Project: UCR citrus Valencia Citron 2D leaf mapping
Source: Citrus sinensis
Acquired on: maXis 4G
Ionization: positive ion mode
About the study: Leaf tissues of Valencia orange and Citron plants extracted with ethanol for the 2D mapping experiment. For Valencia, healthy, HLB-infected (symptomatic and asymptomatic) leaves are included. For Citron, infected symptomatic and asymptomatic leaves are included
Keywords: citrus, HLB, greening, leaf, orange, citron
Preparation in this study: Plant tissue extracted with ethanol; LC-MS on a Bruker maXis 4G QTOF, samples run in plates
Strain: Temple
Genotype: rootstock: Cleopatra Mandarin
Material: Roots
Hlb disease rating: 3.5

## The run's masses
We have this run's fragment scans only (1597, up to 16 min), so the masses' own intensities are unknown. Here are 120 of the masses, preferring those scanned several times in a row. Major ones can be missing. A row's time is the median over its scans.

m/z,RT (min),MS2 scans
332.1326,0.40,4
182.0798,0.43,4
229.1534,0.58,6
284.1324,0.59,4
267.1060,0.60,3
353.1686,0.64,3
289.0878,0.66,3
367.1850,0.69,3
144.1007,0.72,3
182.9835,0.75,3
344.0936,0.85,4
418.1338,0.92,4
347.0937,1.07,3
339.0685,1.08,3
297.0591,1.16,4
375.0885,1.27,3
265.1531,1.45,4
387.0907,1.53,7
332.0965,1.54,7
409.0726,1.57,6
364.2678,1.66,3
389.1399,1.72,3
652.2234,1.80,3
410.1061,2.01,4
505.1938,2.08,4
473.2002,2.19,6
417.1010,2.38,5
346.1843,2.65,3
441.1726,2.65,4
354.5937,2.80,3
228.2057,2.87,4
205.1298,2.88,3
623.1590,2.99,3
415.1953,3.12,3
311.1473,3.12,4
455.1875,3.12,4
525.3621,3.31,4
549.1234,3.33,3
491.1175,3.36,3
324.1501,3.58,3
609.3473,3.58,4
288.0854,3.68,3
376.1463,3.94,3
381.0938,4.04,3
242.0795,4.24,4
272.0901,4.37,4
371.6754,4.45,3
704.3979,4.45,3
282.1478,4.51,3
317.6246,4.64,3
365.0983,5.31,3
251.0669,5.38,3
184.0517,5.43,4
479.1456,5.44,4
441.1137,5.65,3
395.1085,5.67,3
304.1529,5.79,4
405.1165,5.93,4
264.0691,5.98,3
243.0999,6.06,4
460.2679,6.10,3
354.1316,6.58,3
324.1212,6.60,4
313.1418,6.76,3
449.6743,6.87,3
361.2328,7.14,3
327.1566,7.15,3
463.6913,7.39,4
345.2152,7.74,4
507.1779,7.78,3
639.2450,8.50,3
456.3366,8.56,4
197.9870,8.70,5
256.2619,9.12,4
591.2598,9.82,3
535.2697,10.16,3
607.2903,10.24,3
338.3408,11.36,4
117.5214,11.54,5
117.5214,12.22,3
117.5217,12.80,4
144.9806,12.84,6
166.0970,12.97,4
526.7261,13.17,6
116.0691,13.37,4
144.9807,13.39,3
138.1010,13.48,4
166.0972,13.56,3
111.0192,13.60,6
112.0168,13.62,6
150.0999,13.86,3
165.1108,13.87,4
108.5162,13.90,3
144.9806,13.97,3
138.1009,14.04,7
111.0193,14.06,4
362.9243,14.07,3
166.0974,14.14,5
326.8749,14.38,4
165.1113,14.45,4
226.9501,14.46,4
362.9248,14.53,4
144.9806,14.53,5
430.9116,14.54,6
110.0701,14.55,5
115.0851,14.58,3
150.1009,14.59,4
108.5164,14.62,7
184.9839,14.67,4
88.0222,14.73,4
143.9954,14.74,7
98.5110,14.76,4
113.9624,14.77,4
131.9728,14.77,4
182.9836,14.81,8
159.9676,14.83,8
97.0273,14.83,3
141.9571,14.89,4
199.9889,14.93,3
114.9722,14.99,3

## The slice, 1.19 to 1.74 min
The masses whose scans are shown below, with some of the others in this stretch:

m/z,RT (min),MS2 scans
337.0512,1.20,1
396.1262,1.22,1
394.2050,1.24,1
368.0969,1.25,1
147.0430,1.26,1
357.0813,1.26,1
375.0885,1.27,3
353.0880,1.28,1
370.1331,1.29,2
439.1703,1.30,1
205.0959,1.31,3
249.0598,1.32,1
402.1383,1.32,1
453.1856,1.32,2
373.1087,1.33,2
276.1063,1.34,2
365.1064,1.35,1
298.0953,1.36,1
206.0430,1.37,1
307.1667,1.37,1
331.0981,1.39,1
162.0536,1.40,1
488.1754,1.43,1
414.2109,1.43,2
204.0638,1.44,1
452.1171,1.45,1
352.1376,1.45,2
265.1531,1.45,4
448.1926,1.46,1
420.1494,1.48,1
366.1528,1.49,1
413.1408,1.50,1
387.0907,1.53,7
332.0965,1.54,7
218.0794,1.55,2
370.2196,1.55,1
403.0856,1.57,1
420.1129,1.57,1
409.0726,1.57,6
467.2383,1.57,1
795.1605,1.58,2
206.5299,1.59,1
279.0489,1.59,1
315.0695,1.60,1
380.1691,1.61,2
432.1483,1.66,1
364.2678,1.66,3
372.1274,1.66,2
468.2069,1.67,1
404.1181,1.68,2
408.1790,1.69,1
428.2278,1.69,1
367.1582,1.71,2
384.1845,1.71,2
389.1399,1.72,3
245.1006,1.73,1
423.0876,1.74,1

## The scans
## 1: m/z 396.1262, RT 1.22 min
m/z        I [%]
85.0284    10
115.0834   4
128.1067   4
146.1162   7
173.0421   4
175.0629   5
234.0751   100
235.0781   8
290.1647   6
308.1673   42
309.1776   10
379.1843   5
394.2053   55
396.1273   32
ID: Ion C18H22NO9+, likely [M+H]+ of C18H21NO9; structure open. A better scan would help confirm this. Estimated probability 0.89.
Peak assignments:
  85.0284 C4H5O2+
  146.1162 C7H16NO2+
  234.0751 C12H12NO4+
  396.1273 C18H22NO9+ (precursor)

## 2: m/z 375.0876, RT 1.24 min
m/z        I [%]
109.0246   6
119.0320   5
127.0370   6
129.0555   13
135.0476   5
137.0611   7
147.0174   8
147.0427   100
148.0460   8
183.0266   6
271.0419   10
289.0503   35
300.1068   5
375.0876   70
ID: Ion C13H20NaO11+, likely [M+Na]+ of C13H20O11; structure open. A better scan would help confirm this. Estimated probability 0.75.
Structure candidates for C13H20O11 [M+Na]+, most likely first:
  CC(C)(OC1OC(COC(=O)CC(=O)O)C(O)C(O)C1O)C(=O)O (in silico), p=0.10
  none of these, p=0.90
Peak assignments:
  109.0246 C4H6NaO2+
  119.0320 C4H7O4+
  127.0370 C6H7O3+
  147.0427 C9H7O2+
  183.0266 C8H7O5+
  289.0503 C9H14NaO9+ (C4H6O2 lost)
  375.0876 C13H20NaO11+ (precursor)

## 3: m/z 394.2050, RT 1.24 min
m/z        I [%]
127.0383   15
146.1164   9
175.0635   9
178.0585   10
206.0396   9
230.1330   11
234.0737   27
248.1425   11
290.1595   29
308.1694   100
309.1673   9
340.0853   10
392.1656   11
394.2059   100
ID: Not annotated.

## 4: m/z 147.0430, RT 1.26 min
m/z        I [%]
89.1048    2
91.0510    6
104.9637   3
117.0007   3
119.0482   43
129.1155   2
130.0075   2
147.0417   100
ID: Ion formula C9H7O2+; adduct and structure open. A better scan would help confirm this. Estimated probability 0.98.
Peak assignments:
  119.0482 C8H7O+ (CO lost)
  147.0417 C9H7O2+ (precursor)

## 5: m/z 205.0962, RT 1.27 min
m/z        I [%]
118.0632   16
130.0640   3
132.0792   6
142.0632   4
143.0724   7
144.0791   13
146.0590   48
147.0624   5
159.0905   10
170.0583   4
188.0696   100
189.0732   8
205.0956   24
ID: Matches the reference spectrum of Tryptophan. Formula C11H12N2O2, ion [M+H]+, structure NC(Cc1c[nH]c2ccccc12)C(=O)O. The isomer O=C(O)CNCc1c[nH]c2ccccc12 fits about as well. Belongs to Organoheterocyclic compounds > Indoles and derivatives.
Peak assignments:
  118.0632 C8H8N+ (C3H5NO2 lost)
  130.0640 C9H8N+ (C2H5NO2 lost)
  132.0792 C9H10N+ (C2H3NO2 lost)
  142.0632 C10H8N+ (CH5NO2 lost)
  144.0791 C10H10N+ (CH3NO2 lost)
  146.0590 C9H8NO+ (C2H5NO lost)
  159.0905 C10H11N2+ (CH2O2 lost)
  170.0583 C11H8NO+ (H2O + NH3 lost)
  188.0696 C11H10NO2+ (NH3 lost)
  205.0956 C11H13N2O2+ (precursor)

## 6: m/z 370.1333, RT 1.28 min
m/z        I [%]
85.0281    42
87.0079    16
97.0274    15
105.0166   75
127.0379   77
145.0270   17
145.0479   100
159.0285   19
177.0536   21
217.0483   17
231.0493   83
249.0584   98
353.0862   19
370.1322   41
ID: Elutes with scan 2, and the two masses fit one molecule, C13H20O11, as [M+Na]+ there and [M+NH4]+ here. That would make the ion C13H24NO11+.
Peak assignments:
  85.0281 C4H5O2+
  87.0079 C3H3O3+
  97.0274 C5H5O2+
  105.0166 C3H5O4+
  127.0379 C6H7O3+
  145.0270 C9H5O2+
  145.0479 C6H9O4+
  159.0285 C6H7O5+
  177.0536 C10H9O3+
  249.0584 C9H13O8+
  370.1322 C13H24NO11+ (precursor)

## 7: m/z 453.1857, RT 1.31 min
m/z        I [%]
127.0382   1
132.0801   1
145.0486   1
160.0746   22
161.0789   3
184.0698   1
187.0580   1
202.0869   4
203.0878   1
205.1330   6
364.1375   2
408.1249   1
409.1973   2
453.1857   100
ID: Ion C21H29N2O9+, likely [M+H]+ of C21H28N2O9; structure open. Estimated probability 0.95.
Structure candidates for C21H28N2O9 [M+H]+, most likely first:
  CN(C)CCc1c[nH]c2ccc(OC3OC(COC(=O)CC(=O)O)C(O)C(O)C3O)cc12 (in silico), p=0.12
  CN(C)CCc1c[nH]c2cccc(OC3OC(COC(=O)CC(=O)O)C(O)C(O)C3O)c12 (in silico), p=0.06
  none of these, p=0.82
Peak assignments:
  127.0382 C6H7O3+
  132.0801 C9H10N+
  145.0486 C6H9O4+
  160.0746 C10H10NO+
  187.0580 C8H11O5+
  205.1330 C12H17N2O+
  364.1375 C18H22NO7+ (C3H7NO2 lost)
  408.1249 C19H22NO9+ (C2H7N lost)
  453.1857 C21H29N2O9+ (precursor)

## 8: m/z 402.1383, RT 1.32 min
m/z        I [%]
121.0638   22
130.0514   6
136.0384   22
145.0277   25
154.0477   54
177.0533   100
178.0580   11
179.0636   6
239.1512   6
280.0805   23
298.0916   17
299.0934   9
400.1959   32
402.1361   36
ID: Ion formula probably C17H24NO10+. Estimated probability 0.65.
Peak assignments:
  121.0638 C8H9O+
  136.0384 C7H6NO2+
  145.0277 C9H5O2+
  154.0477 C7H8NO3+
  177.0533 C10H9O3+
  280.0805 C13H14NO6+
  298.0916 C13H16NO7+
  299.0934 C10H19O10+
  402.1361 C17H24NO10+ (precursor)

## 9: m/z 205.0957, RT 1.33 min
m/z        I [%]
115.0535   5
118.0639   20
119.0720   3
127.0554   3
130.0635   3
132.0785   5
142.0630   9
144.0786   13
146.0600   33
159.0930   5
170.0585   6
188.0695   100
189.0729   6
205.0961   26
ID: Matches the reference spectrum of Tryptophan. Formula C11H12N2O2, ion [M+H]+, structure NC(Cc1c[nH]c2ccccc12)C(=O)O. Alternative with the same formula: O=C(O)CNCc1c[nH]c2ccccc12. Belongs to Organoheterocyclic compounds > Indoles and derivatives.
Peak assignments:
  115.0535 C9H7+ (C2H6N2O2 lost)
  118.0639 C8H8N+ (C3H5NO2 lost)
  130.0635 C9H8N+ (C2H5NO2 lost)
  142.0630 C10H8N+ (CH5NO2 lost)
  144.0786 C10H10N+ (CH3NO2 lost)
  146.0600 C9H8NO+ (C2H5NO lost)
  170.0585 C11H8NO+ (H2O + NH3 lost)
  188.0695 C11H10NO2+ (NH3 lost)
  205.0961 C11H13N2O2+ (precursor)

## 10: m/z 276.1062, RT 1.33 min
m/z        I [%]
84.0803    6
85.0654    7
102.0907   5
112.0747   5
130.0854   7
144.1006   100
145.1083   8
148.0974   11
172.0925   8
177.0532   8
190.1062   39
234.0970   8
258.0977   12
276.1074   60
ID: Ion formula C11H18NO7+; adduct and structure open. Estimated probability 1.00. Class: Carboxylic acids and derivatives.
Peak assignments:
  84.0803 C5H10N+
  102.0907 C5H12NO+
  112.0747 C6H10NO+
  130.0854 C6H12NO2+
  144.1006 C7H14NO2+
  177.0532 C10H9O3+
  190.1062 C8H16NO4+ (C3H2O3 lost)
  234.0970 C9H16NO6+ (C2H2O lost)
  276.1074 C11H18NO7+ (precursor)

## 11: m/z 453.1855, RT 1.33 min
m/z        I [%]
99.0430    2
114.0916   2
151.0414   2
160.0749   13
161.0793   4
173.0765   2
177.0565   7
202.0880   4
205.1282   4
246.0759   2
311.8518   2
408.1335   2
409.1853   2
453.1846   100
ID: Ion C21H29N2O9+, likely [M+H]+ of C21H28N2O9; structure open. A better scan would help confirm this. Estimated probability 0.90.
Structure candidates for C21H28N2O9 [M+H]+, most likely first:
  CN(C)CCc1c[nH]c2ccc(OC3OC(COC(=O)CC(=O)O)C(O)C(O)C3O)cc12 (in silico), p=0.10
  CN(C)CCc1c[nH]c2cccc(OC3OC(COC(=O)CC(=O)O)C(O)C(O)C3O)c12 (in silico), p=0.05
  none of these, p=0.85
Peak assignments:
  99.0430 C5H7O2+
  114.0916 C6H12NO+
  160.0749 C10H10NO+
  177.0565 C13H7N+•
  246.0759 C13H12NO4+
  453.1846 C21H29N2O9+ (precursor)

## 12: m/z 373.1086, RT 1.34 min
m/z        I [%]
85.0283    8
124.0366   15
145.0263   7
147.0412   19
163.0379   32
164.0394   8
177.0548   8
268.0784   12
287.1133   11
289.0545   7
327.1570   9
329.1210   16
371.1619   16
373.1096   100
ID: Low-mass fragments fit 85.0283 C4H5O2+.

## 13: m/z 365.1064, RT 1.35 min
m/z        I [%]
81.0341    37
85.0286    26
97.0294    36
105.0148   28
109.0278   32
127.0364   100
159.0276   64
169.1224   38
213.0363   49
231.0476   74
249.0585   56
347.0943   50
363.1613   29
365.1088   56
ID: Neutral losses: H2O to 347.0943. Low-mass fragments fit 85.0286 C4H5O2+, 81.0341 C5H5O+.

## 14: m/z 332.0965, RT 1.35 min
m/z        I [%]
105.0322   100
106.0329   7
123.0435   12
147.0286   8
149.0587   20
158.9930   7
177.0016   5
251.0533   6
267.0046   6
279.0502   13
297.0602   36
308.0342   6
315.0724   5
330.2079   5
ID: Ion C13H18NO9+, likely [M+NH4]+ of C13H14O9; structure open. Estimated probability 0.93.
Structure candidates for C13H14O9 [M+NH4]+, most likely first:
  2-benzoyloxy-3,4,5-trihydroxyhexanedioic acid, O=C(OC(C(=O)O)C(O)C(O)C(O)C(=O)O)c1ccccc1, p=0.50
  O=C(OC(C(O)C(=O)O)C(O)C(O)C(=O)O)c1ccccc1 (in silico), p=0.04
  none of these, p=0.46
Peak assignments:
  105.0322 C7H5O+
  123.0435 C7H7O2+
  147.0286 C5H7O5+
  149.0587 C9H9O2+
  177.0016 C5H5O7+
  251.0533 C12H11O6+
  297.0602 C13H13O8+ (H2O + NH3 lost)

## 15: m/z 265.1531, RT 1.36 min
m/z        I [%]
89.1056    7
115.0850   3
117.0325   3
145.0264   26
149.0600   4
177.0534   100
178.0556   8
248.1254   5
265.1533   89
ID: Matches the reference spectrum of Feruloylputrescine. Formula C14H20N2O3, ion [M+H]+, structure COc1cc(C=CC(=O)NCCCCN)ccc1O. A positional isomer or stereoisomer could give the same spectrum. Belongs to Cinnamic acids and derivatives.
Peak assignments:
  89.1056 C4H13N2+
  115.0850 C5H11N2O+
  117.0325 C8H5O+
  145.0264 C9H5O2+
  177.0534 C10H9O3+ feruloyl acylium
  248.1254 C14H18NO3+ (NH3 lost)
  265.1533 C14H21N2O3+ (precursor)

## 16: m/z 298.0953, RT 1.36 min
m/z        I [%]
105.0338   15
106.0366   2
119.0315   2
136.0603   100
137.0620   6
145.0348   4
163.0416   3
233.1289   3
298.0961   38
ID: [M+H]+ of C11H15N5O3S, probably 5'-methylthioadenosine, CSCC1OC(n2cnc3c(N)ncnc32)C(O)C1O. Estimated probability 0.78.
Structure candidates for C11H15N5O3S [M+H]+, most likely first:
  5'-methylthioadenosine, CSCC1OC(n2cnc3c(N)ncnc32)C(O)C1O, p=0.78
  none of these, p=0.22
Peak assignments:
  105.0338 C7H5O+
  136.0603 C5H6N5+ protonated adenine
  298.0961 C11H16N5O3S+ (precursor)

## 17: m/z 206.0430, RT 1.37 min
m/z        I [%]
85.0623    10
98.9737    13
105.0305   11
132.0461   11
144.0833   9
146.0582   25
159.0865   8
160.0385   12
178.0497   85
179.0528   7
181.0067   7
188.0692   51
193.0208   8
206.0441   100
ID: Ion C10H8NO4+, likely [M+H]+ of C10H7NO4; structure open. Estimated probability 0.87.
Structure candidates for C10H7NO4 [M+H]+, most likely first:
  xanthurenic acid, O=C(O)c1cc(O)c2cccc(O)c2n1, p=0.25
  none of these, p=0.75
Peak assignments:
  160.0385 C9H6NO2+ (CH2O2 lost)
  178.0497 C9H8NO3+ (CO lost)
  206.0441 C10H8NO4+ (precursor)

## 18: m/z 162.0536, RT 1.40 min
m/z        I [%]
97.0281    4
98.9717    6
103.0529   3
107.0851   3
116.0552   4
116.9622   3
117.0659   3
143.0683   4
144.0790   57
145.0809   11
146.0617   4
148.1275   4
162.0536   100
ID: Ion formula C9H8NO2+; adduct and structure open.

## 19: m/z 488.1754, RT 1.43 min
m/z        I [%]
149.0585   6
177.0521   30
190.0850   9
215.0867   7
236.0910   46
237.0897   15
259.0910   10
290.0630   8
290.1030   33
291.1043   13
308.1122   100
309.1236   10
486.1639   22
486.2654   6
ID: Ion C21H30NO12+, likely [M+H]+ of C21H29NO12; structure open. A better scan would help confirm this. Estimated probability 0.81.
Peak assignments:
  149.0585 C9H9O2+
  177.0521 C10H9O3+
  190.0850 C11H12NO2+
  236.0910 C12H14NO4+
  237.0897 C16H13O2+
  308.1122 C15H18NO6+

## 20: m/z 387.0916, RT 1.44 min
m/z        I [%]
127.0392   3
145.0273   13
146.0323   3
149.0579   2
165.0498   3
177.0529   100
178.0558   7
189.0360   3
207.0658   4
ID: Ion C16H19O11+, likely [M+H]+ of C16H18O11; structure open. Estimated probability 0.95.
Peak assignments:
  145.0273 C9H5O2+
  177.0529 C10H9O3+

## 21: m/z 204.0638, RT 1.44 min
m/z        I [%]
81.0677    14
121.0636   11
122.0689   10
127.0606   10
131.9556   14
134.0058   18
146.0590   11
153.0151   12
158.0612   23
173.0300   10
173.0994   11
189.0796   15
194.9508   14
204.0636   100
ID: Ion formula probably C11H10NO3+.

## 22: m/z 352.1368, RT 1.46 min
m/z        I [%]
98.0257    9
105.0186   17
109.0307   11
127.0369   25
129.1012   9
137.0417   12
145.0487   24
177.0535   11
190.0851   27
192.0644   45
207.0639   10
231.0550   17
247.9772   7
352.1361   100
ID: Ion formula probably C17H22NO7+. Estimated probability 0.58.
Peak assignments:
  105.0186 C3H5O4+
  127.0369 C6H7O3+
  145.0487 C6H9O4+
  177.0535 C10H9O3+
  190.0851 C11H12NO2+
  192.0644 C10H10NO3+
  207.0639 C11H11O4+
  352.1361 C17H22NO7+ (precursor)

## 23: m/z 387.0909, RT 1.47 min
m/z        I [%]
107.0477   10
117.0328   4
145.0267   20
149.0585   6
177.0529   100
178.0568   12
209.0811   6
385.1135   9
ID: Ion C16H19O11+, likely [M+H]+ of C16H18O11; structure open. Estimated probability 0.97.
Peak assignments:
  107.0477 C7H7O+
  145.0267 C9H5O2+
  149.0585 C9H9O2+
  177.0529 C10H9O3+

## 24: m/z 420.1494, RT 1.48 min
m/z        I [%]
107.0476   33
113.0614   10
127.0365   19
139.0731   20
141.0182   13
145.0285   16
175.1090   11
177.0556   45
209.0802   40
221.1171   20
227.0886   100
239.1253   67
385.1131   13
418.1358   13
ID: Ion formula probably C17H26NO11+. A better scan would help confirm this. Estimated probability 0.89.
Peak assignments:
  107.0476 C7H7O+
  139.0731 C8H11O2+
  141.0182 C6H5O4+
  177.0556 C13H7N+•
  209.0802 C11H13O4+
  221.1171 C13H17O3+
  227.0886 C11H15O5+
  239.1253 C13H19O4+

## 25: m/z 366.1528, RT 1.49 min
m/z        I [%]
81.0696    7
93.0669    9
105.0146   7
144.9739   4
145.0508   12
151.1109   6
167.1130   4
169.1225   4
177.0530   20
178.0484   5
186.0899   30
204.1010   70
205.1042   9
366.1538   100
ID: Ion formula probably C18H24NO7+. Estimated probability 0.55.
Structure candidates for C18H23NO7 [M+H]+, most likely first:
  O=C(CCCc1c[nH]c2ccccc12)OC1OC(CO)C(O)C(O)C1O, p=0.18
  none of these, p=0.82
Peak assignments:
  81.0696 C6H9+
  145.0508 C9H7NO+•
  151.1109 C10H15O+
  177.0530 C10H9O3+
  178.0484 C9H8NO3+
  186.0899 C12H12NO+
  204.1010 C12H14NO2+
  366.1538 C18H24NO7+ (precursor)

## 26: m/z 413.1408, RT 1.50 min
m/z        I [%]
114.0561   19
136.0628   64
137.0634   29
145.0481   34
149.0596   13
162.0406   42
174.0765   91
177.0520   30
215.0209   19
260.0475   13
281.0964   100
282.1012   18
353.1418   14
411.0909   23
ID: [M+H]+ of C15H20N6O8; best candidate, uncertain: N6-Threonylcarbamoyladenosine, CC(O)C(NC(=O)Nc1ncnc2c1ncn2C1OC(CO)C(O)C1O)C(=O)O. Estimated probability 0.60. Class: Purine nucleosides.
Structure candidates for C15H20N6O8 [M+H]+, most likely first:
  N6-Threonylcarbamoyladenosine, CC(O)C(NC(=O)Nc1ncnc2c1ncn2C1OC(CO)C(O)C1O)C(=O)O, p=0.60
  CC(O)C(NC(=O)Nc1ncnc2c1ncn2C1(CO)OCC(O)C1O)C(=O)O, p=0.03
  none of these, p=0.37
Peak assignments:
  136.0628 C7H8N2O+•
  145.0481 C6H9O4+
  149.0596 C9H9O2+
  162.0406 C6H4N5O+
  174.0765 C8H8N5+

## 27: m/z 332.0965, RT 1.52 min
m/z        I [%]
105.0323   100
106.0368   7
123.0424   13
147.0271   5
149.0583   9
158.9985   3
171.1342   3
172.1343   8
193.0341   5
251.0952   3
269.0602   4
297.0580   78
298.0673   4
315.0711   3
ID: Ion C13H18NO9+, likely [M+NH4]+ of C13H14O9; structure open. Estimated probability 0.96.
Structure candidates for C13H14O9 [M+NH4]+, most likely first:
  2-benzoyloxy-3,4,5-trihydroxyhexanedioic acid, O=C(OC(C(=O)O)C(O)C(O)C(O)C(=O)O)c1ccccc1, p=0.50
  O=C(OC(C(O)C(=O)O)C(O)C(O)C(=O)O)c1ccccc1 (in silico), p=0.04
  none of these, p=0.46
Peak assignments:
  105.0323 C7H5O+
  123.0424 C7H7O2+
  147.0271 C5H7O5+
  149.0583 C9H9O2+
  193.0341 C6H9O7+
  297.0580 C13H13O8+ (H2O + NH3 lost)

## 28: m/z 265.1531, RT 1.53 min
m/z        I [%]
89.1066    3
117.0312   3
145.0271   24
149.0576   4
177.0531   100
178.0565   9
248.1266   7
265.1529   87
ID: Putatively Feruloylputrescine (C14H20N2O3, [M+H]+): COc1cc(C=CC(=O)NCCCCN)ccc1O. Compound class: Cinnamic acids and derivatives.
Peak assignments:
  89.1066 C4H13N2+
  145.0271 C9H5O2+
  149.0576 C9H9O2+
  177.0531 C10H9O3+ feruloyl acylium
  248.1266 C14H18NO3+ (NH3 lost)
  265.1529 C14H21N2O3+ (precursor)

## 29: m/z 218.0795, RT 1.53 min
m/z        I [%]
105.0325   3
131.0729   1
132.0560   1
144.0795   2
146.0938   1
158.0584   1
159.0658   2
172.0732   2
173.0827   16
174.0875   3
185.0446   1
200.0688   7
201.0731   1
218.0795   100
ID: [M+H]+ of C12H11NO3; best candidate, uncertain: 2-(1-methyl-4-oxoquinolin-2-yl)acetic acid, Cn1c(CC(=O)O)cc(=O)c2ccccc21. Estimated probability 0.56. Class: Quinolines and derivatives.
Structure candidates for C12H11NO3 [M+H]+, most likely first:
  2-(1-methyl-4-oxoquinolin-2-yl)acetic acid, Cn1c(CC(=O)O)cc(=O)c2ccccc21, p=0.56
  2-(1-methyl-2-oxoquinolin-4-yl)acetic acid, Cn1c(=O)cc(CC(=O)O)c2ccccc21, p=0.06
  none of these, p=0.38
Peak assignments:
  105.0325 C7H5O+
  144.0795 C10H10N+ (C2H2O3 lost)
  158.0584 C10H8NO+ (C2H4O2 lost)
  159.0658 C10H9NO+•
  172.0732 C11H10NO+ (CH2O2 lost)
  173.0827 C11H11NO+•
  200.0688 C12H10NO2+ (H2O lost)
  218.0795 C12H12NO3+ (precursor)

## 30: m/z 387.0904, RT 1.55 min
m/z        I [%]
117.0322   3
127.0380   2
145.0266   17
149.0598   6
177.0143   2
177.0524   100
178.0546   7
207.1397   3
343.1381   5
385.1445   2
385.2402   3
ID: Ion C16H19O11+, likely [M+H]+ of C16H18O11; structure open. Estimated probability 0.96.
Peak assignments:
  145.0266 C9H5O2+
  149.0598 C9H9O2+
  177.0524 C10H9O3+

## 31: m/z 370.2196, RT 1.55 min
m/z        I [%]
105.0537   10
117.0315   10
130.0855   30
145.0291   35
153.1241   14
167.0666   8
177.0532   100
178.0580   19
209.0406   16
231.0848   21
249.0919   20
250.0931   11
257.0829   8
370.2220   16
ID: Ion formula probably C19H32NO6+. Estimated probability 0.58.
Peak assignments:
  105.0537 C4H9O3+
  117.0315 C8H5O+
  130.0855 C6H12NO2+
  177.0532 C10H9O3+
  231.0848 C10H15O6+
  370.2220 C19H32NO6+ (precursor)

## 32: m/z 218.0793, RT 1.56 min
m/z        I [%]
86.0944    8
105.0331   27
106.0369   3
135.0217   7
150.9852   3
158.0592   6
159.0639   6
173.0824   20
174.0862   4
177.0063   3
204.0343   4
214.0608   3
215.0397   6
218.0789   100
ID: Ion C12H12NO3+, likely [M+H]+ of C12H11NO3; structure open. Estimated probability 0.91.
Peak assignments:
  105.0331 C7H5O+
  158.0592 C10H8NO+ (C2H4O2 lost)
  173.0824 C11H11NO+•
  218.0789 C12H12NO3+ (precursor)

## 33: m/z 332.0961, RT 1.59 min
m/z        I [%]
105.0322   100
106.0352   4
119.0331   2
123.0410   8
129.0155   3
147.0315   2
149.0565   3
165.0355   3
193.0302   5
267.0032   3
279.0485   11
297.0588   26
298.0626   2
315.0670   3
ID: Ion C13H18NO9+, likely [M+NH4]+ of C13H14O9; structure open. Estimated probability 0.98.
Structure candidates for C13H14O9 [M+NH4]+, most likely first:
  2-benzoyloxy-3,4,5-trihydroxyhexanedioic acid, O=C(OC(C(=O)O)C(O)C(O)C(O)C(=O)O)c1ccccc1, p=0.50
  O=C(OC(C(O)C(=O)O)C(O)C(O)C(=O)O)c1ccccc1 (in silico), p=0.04
  none of these, p=0.46
Peak assignments:
  105.0322 C7H5O+
  279.0485 C13H11O7+ (2 H2O + NH3 lost)
  297.0588 C13H13O8+ (H2O + NH3 lost)

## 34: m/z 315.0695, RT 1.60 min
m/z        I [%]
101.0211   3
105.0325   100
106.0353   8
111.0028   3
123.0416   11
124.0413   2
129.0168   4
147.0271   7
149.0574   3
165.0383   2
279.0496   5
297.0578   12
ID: This mass peaks at the same time as that of scan 14, and together they fit one molecule, C13H14O9, as [M+NH4]+ there and [M+H]+ here. [M+H]+ of C13H14O9; best candidate, uncertain: 2-benzoyloxy-3,4,5-trihydroxyhexanedioic acid, O=C(OC(C(=O)O)C(O)C(O)C(O)C(=O)O)c1ccccc1. Estimated probability 0.64.
Structure candidates for C13H14O9 [M+H]+, most likely first:
  2-benzoyloxy-3,4,5-trihydroxyhexanedioic acid, O=C(OC(C(=O)O)C(O)C(O)C(O)C(=O)O)c1ccccc1, p=0.64
  none of these, p=0.36
Peak assignments:
  105.0325 C7H5O+
  147.0271 C5H7O5+
  279.0496 C13H11O7+ (2 H2O lost)
  297.0578 C13H13O8+ (H2O lost)

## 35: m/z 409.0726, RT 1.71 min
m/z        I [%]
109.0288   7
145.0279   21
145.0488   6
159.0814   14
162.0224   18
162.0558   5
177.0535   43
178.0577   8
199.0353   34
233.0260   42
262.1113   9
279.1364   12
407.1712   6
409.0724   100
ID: This mass peaks at the same time as that of scan 20, and together they fit one molecule, C16H18O11, as [M+H]+ there and [M+Na]+ here. Likely O-Feruloylgalactaric acid, COc1cc(C=CC(=O)OC(C(=O)O)C(O)C(O)C(O)C(=O)O)ccc1O or a close isomer (C16H18O11, [M+Na]+). Estimated probability 0.87. Class: Organooxygen compounds.
Structure candidates for C16H18O11 [M+Na]+, most likely first:
  O-Feruloylgalactaric acid, COc1cc(C=CC(=O)OC(C(=O)O)C(O)C(O)C(O)C(=O)O)ccc1O, p=0.49
  none of these, p=0.51
Peak assignments:
  145.0279 C9H5O2+
  145.0488 C6H9O4+
  177.0535 C10H9O3+
  199.0353 C10H8NaO3+
  409.0724 C16H18NaO11+ (precursor)

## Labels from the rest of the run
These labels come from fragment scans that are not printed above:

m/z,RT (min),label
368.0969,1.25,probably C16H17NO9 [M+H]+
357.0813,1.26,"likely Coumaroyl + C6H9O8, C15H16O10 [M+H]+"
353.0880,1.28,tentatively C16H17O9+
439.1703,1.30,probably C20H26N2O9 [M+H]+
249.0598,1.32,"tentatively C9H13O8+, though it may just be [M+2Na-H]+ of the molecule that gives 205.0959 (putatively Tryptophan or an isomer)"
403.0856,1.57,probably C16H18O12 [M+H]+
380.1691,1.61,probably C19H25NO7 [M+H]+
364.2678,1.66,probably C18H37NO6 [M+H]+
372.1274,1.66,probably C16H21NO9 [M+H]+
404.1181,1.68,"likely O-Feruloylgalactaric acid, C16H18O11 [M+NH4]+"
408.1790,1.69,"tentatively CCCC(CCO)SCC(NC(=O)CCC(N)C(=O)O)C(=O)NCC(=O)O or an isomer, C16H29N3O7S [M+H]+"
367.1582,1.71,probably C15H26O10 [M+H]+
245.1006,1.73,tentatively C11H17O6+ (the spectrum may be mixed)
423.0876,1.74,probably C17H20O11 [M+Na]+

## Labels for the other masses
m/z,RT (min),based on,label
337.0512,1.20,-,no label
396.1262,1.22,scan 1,probably C18H21NO9 [M+H]+
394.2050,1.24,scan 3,no label
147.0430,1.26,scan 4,probably C9H7O2+
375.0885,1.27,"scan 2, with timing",probably [M+Na]+ of the molecule that gives 370.1331 (C13H20O11)
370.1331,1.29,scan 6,probably C13H20O11 [M+NH4]+
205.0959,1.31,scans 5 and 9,"putatively Tryptophan or an isomer, C11H12N2O2 [M+H]+"
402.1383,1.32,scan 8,tentatively C17H24NO10+
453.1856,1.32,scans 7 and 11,probably C21H28N2O9 [M+H]+
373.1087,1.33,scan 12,no label
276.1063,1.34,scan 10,C11H18NO7+
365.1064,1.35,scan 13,no label
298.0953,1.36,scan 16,"likely 5'-methylthioadenosine, C11H15N5O3S [M+H]+"
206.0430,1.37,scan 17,probably C10H7NO4 [M+H]+
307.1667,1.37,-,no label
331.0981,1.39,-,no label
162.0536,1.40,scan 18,probably C9H8NO2+
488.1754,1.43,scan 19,probably C21H29NO12 [M+H]+
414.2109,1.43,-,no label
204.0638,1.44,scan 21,tentatively C11H10NO3+
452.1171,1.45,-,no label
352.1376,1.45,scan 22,tentatively C17H22NO7+
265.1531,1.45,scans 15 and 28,"putatively Feruloylputrescine, C14H20N2O3 [M+H]+"
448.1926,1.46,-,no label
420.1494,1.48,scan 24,tentatively C17H26NO11+
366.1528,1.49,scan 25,tentatively C18H24NO7+
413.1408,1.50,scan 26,"tentatively N6-Threonylcarbamoyladenosine, C15H20N6O8 [M+H]+"
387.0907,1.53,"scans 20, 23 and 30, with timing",probably [M+H]+ of the molecule that gives 409.0726 (likely O-Feruloylgalactaric acid or an isomer)
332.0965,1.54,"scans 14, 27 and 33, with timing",probably [M+NH4]+ of the molecule that gives 315.0695 (C13H14O9)
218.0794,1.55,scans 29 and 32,"tentatively 2-(1-methyl-4-oxoquinolin-2-yl)acetic acid, C12H11NO3 [M+H]+"
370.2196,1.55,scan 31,tentatively C19H32NO6+
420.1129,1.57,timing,probably [M+NH4]+ of the molecule that gives 403.0856 (C16H18O12)
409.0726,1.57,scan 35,"likely O-Feruloylgalactaric acid or an isomer, C16H18O11 [M+Na]+"
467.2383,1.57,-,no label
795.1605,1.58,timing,probably [2M+Na]+ of the molecule that gives 409.0726 (likely O-Feruloylgalactaric acid or an isomer)
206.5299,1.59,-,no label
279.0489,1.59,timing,probably [M+H-2H2O]+ of the molecule that gives 315.0695 (C13H14O9)
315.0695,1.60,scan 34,"tentatively 2-benzoyloxy-3,4,5-trihydroxyhexanedioic acid, C13H14O9 [M+H]+"
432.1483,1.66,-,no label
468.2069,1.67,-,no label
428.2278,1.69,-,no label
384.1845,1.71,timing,probably [M+NH4]+ of the molecule that gives 367.1582 (C15H26O10)
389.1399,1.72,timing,probably [M+Na]+ of the molecule that gives 367.1582 (C15H26O10)

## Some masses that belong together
- At 1.29 min, 2 masses probably come from one molecule, C13H20O11: 370.1331 [M+NH4]+ and 375.0885 [M+Na]+.
- At 1.57 min, 2 masses probably come from one molecule, C16H18O12: 403.0856 [M+H]+ and 420.1129 [M+NH4]+.
- At 1.57 min, 3 masses probably come from one molecule, likely O-Feruloylgalactaric acid or an isomer (C16H18O11): 409.0726 [M+Na]+, 387.0907 [M+H]+ and 795.1605 [2M+Na]+.
- At 1.60 min, 3 masses probably come from one molecule, tentatively 2-benzoyloxy-3,4,5-trihydroxyhexanedioic acid (C13H14O9): 315.0695 [M+H]+, 332.0965 [M+NH4]+ and 279.0489 [M+H-2H2O]+.
- At 1.71 min, 3 masses probably come from one molecule, C15H26O10: 367.1582 [M+H]+, 389.1399 [M+Na]+ and 384.1845 [M+NH4]+.